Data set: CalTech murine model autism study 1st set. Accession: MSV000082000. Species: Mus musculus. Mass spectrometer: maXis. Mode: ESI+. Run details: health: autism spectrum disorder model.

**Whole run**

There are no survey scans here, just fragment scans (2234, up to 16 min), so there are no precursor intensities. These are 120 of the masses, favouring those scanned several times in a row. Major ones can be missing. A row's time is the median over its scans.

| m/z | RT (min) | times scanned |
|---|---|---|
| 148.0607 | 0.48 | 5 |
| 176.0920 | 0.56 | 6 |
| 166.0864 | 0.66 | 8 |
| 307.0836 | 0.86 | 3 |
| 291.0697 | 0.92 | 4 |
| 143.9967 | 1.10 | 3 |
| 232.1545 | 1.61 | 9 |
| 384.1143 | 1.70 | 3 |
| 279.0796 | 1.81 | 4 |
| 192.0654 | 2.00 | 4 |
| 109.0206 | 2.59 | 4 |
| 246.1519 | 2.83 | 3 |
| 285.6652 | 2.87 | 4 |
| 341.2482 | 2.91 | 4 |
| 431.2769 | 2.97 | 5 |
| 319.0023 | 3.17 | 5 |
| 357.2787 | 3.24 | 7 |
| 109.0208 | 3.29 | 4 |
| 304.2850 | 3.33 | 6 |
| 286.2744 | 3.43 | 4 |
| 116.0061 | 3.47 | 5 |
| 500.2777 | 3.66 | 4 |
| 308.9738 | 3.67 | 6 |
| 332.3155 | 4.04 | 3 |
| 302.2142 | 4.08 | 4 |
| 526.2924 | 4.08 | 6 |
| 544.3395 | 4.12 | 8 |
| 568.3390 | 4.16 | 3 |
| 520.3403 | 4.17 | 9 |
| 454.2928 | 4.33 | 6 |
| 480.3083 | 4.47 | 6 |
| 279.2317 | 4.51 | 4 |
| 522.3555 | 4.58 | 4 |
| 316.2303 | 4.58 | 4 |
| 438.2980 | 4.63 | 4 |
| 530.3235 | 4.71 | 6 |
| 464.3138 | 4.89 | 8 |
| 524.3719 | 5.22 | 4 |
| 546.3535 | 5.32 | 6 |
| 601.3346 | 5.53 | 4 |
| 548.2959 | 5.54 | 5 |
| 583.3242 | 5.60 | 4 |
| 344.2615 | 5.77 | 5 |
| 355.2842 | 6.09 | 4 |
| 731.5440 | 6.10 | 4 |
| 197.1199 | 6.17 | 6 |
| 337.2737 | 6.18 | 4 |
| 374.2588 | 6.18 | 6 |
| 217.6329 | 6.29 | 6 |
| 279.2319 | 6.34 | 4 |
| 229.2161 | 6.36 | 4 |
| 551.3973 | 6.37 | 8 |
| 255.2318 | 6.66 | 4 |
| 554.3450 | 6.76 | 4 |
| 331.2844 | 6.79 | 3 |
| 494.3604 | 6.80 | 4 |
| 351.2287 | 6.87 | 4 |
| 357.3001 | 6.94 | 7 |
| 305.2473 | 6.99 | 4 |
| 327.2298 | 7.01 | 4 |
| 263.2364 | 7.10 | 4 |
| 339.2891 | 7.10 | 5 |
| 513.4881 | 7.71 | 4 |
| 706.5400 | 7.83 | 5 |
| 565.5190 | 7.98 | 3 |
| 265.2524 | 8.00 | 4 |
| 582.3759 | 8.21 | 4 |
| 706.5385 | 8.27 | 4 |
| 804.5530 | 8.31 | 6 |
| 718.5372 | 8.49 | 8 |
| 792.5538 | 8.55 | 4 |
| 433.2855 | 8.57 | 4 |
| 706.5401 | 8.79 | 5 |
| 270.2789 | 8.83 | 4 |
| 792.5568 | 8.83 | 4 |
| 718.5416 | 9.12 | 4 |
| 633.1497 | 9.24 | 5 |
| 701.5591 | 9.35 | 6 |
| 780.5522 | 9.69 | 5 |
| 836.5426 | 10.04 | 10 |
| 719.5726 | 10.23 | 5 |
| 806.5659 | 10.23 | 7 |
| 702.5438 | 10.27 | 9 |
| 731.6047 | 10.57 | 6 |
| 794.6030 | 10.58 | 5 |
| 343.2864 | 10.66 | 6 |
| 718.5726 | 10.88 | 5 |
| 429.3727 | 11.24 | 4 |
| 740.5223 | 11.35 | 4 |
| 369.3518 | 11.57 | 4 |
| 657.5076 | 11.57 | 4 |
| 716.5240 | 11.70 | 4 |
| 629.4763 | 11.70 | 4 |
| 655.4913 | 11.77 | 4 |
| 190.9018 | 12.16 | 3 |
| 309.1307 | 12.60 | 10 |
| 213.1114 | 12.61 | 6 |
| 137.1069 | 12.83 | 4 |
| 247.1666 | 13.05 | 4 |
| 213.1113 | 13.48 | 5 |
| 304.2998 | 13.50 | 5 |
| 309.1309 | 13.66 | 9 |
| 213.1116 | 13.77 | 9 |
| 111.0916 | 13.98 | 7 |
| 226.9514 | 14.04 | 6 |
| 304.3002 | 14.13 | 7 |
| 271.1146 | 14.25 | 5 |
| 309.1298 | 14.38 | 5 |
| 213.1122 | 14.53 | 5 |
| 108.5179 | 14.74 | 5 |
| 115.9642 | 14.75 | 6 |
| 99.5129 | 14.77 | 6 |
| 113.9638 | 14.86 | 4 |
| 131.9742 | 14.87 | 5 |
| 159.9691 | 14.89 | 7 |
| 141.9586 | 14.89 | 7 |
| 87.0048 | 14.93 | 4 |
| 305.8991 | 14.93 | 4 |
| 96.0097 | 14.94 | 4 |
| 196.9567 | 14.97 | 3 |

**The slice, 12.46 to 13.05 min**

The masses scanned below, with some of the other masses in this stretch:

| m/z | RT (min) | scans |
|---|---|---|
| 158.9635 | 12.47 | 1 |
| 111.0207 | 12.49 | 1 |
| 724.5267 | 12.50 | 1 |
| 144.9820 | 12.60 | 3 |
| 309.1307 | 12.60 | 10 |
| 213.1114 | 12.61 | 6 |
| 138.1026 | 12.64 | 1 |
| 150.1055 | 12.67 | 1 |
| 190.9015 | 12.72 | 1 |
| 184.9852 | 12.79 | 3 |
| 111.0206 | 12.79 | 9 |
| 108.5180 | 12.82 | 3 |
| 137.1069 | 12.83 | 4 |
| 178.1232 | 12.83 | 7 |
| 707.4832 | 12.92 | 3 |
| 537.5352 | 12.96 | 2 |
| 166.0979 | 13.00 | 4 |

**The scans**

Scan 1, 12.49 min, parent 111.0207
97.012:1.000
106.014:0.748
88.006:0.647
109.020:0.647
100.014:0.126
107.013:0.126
The ion is C2H8O3P+. A better scan would help confirm this. Some main peaks are unassigned, so the spectrum may be mixed.

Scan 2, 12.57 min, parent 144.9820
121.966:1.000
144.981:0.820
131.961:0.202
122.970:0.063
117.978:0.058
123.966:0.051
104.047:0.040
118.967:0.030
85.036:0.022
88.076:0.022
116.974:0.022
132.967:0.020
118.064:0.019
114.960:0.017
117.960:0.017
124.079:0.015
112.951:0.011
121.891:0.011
Likely inorganic or metal-containing ion.

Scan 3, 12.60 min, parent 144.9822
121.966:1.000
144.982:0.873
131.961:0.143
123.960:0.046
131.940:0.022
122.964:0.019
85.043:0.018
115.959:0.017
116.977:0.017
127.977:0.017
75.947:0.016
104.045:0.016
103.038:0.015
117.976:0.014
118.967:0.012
Likely inorganic or metal-containing ion.

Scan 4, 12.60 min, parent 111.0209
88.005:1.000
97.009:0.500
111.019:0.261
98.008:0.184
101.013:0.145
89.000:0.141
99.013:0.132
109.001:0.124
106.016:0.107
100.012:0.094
The ion is C2H8O3P+. A better scan would help confirm this.

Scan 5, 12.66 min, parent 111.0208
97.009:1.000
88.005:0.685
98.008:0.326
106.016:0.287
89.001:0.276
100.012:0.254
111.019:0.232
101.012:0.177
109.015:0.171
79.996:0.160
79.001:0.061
The ion is C2H8O3P+. A better scan would help confirm this.

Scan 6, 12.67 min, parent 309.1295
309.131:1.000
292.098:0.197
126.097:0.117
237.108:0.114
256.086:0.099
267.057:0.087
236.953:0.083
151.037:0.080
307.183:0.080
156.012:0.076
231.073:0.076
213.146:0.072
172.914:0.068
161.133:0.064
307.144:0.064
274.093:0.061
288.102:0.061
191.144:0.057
Mass differences fit H2O + NH3 to 274.093. Low-mass fragments fit 161.133 C12H17+.

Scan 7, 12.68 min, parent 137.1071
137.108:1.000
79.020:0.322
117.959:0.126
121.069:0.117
Ion formula probably C8H13N2+.

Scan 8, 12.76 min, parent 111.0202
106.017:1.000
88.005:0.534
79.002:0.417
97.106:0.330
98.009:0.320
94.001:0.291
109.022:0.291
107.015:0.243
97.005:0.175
Ion formula probably C2H8O3P+. A better scan would help confirm this.

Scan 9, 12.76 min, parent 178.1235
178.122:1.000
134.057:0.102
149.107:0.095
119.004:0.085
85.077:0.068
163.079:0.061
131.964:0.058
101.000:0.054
Ion formula probably C11H16NO+. A better scan would help confirm this.

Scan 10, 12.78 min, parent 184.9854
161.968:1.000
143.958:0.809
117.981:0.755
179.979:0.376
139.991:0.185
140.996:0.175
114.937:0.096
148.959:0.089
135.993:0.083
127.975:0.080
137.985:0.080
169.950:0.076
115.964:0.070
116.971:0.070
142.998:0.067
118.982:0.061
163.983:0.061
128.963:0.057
Likely inorganic or metal-containing ion.

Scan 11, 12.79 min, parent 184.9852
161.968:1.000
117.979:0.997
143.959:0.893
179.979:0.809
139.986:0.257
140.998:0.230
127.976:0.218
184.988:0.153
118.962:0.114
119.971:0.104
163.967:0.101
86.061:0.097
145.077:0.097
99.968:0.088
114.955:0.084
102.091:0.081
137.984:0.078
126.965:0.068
Likely inorganic or metal-containing ion.

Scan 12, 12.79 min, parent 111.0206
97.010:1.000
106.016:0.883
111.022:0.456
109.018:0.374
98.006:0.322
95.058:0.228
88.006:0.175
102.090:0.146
Ion formula probably C2H8O3P+. A better scan would help confirm this.

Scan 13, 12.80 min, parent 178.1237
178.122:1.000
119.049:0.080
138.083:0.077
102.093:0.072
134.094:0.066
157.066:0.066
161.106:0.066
Ion formula probably C11H16NO+. A better scan would help confirm this.

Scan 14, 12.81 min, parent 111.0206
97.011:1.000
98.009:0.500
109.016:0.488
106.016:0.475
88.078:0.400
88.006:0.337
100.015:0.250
Ion formula probably C2H8O3P+. A better scan would help confirm this.

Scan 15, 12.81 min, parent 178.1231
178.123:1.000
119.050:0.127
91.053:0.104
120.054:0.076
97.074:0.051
Ion formula probably C11H16NO+.

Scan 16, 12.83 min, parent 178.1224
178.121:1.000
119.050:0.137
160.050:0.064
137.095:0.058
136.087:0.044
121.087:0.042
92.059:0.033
Mass differences fit C3H9N to 119.050. Low-mass fragments fit 136.087 C7H10N3+, 121.087 C5H13O3+.

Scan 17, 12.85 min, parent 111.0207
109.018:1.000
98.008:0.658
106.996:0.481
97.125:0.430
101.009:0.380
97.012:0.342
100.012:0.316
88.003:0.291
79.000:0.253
Ion formula probably C2H8O3P+. A better scan would help confirm this.

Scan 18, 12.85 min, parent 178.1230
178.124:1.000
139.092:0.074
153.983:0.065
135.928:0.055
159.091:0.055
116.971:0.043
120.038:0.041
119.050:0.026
Ion formula probably C11H16NO+. A better scan would help confirm this.

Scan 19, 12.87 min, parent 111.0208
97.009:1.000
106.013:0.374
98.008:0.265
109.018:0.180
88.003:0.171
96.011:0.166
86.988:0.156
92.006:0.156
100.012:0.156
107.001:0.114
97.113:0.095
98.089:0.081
Ion formula probably C2H8O3P+. A better scan would help confirm this. Some main peaks are unassigned, so the spectrum may be mixed.

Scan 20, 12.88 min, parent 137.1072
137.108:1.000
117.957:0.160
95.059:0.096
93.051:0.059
Ion C8H13N2+, likely [M+H]+ of C8H12N2; structure open.

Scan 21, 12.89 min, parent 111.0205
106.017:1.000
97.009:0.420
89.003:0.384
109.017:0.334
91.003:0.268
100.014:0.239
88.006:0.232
Ion formula probably C2H8O3P+. A better scan would help confirm this.

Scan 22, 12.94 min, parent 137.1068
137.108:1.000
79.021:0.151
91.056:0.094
Ion formula probably C8H13N2+. A better scan would help confirm this.

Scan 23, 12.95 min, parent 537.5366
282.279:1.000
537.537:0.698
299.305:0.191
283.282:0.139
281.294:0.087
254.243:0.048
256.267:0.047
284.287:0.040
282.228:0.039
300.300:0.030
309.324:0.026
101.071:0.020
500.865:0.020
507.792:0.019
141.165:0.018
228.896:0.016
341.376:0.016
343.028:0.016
[M+H]+ of C34H68N2O2; a weak lead is N-[2-(hexadecanoylamino)ethyl]hexadecanamide, CCCCCCCCCCCCCCCC(=O)NCCNC(=O)CCCCCCCCCCCCCCC or something close to it. Class: Fatty Acyls.
Assigned peaks: 537.537 precursor; 299.305 C18H39N2O+; 282.279 C18H36NO+

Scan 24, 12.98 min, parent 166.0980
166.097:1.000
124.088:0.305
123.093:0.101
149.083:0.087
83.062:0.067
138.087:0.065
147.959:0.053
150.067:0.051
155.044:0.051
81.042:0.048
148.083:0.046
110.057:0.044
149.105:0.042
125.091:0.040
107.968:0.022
The ion is C8H12N3O+. A better scan would help confirm this.

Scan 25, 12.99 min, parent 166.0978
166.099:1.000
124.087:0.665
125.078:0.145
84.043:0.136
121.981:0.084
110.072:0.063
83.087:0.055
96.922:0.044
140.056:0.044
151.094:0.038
Ion C8H12N3O+, likely [M+H]+ of C8H11N3O; structure open. A better scan would help confirm this.
Assigned peaks: 166.099 precursor; 124.087 C6H10N3+ (loss of C2H2O); 110.072 C5H8N3+ (loss of C3H4O)
Possible structures for C8H11N3O [M+H]+ (probability): N-(4,6-dimethylpyrimidin-2-yl)acetamide, CC(=O)Nc1nc(C)cc(C)n1 (0.28); N-(2,4-diaminophenyl)acetamide, CC(=O)Nc1ccc(N)cc1N (0.04); something else (0.68)

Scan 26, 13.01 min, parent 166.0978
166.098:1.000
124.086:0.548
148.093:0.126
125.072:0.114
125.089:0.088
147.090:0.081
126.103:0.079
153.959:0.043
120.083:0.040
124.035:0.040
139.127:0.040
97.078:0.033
Ion formula probably C8H12N3O+. A better scan would help confirm this.

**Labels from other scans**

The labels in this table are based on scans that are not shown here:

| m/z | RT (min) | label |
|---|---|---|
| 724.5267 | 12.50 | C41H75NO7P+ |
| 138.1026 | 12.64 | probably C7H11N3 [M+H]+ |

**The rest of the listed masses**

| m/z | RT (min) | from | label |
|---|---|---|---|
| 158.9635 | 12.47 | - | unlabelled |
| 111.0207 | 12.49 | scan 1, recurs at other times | probably C2H8O3P+ (the spectrum may be mixed) (perhaps background, or a peak's tail) |
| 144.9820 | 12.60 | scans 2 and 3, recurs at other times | probably an inorganic or metal-containing ion (perhaps background, or a peak's tail) |
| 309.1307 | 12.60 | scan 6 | unlabelled |
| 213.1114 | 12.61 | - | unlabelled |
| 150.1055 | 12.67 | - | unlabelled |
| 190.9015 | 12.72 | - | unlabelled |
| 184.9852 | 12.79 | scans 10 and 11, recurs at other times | probably an inorganic or metal-containing ion (perhaps background, or a peak's tail) |
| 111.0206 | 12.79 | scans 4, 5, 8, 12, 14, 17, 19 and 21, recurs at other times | probably C2H8O3P+ (perhaps background, or a peak's tail) |
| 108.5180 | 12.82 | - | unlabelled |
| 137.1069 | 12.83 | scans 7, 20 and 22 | probably C8H12N2 [M+H]+ |
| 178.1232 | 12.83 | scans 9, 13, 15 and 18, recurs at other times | tentatively C11H16NO+ (perhaps background, or a peak's tail) |
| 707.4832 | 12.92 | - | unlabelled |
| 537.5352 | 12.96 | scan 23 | tentatively N-[2-(hexadecanoylamino)ethyl]hexadecanamide or an isomer, C34H68N2O2 [M+H]+, usually a lab contaminant |
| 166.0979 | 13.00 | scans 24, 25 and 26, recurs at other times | probably C8H11N3O [M+H]+ (perhaps background, or a peak's tail) |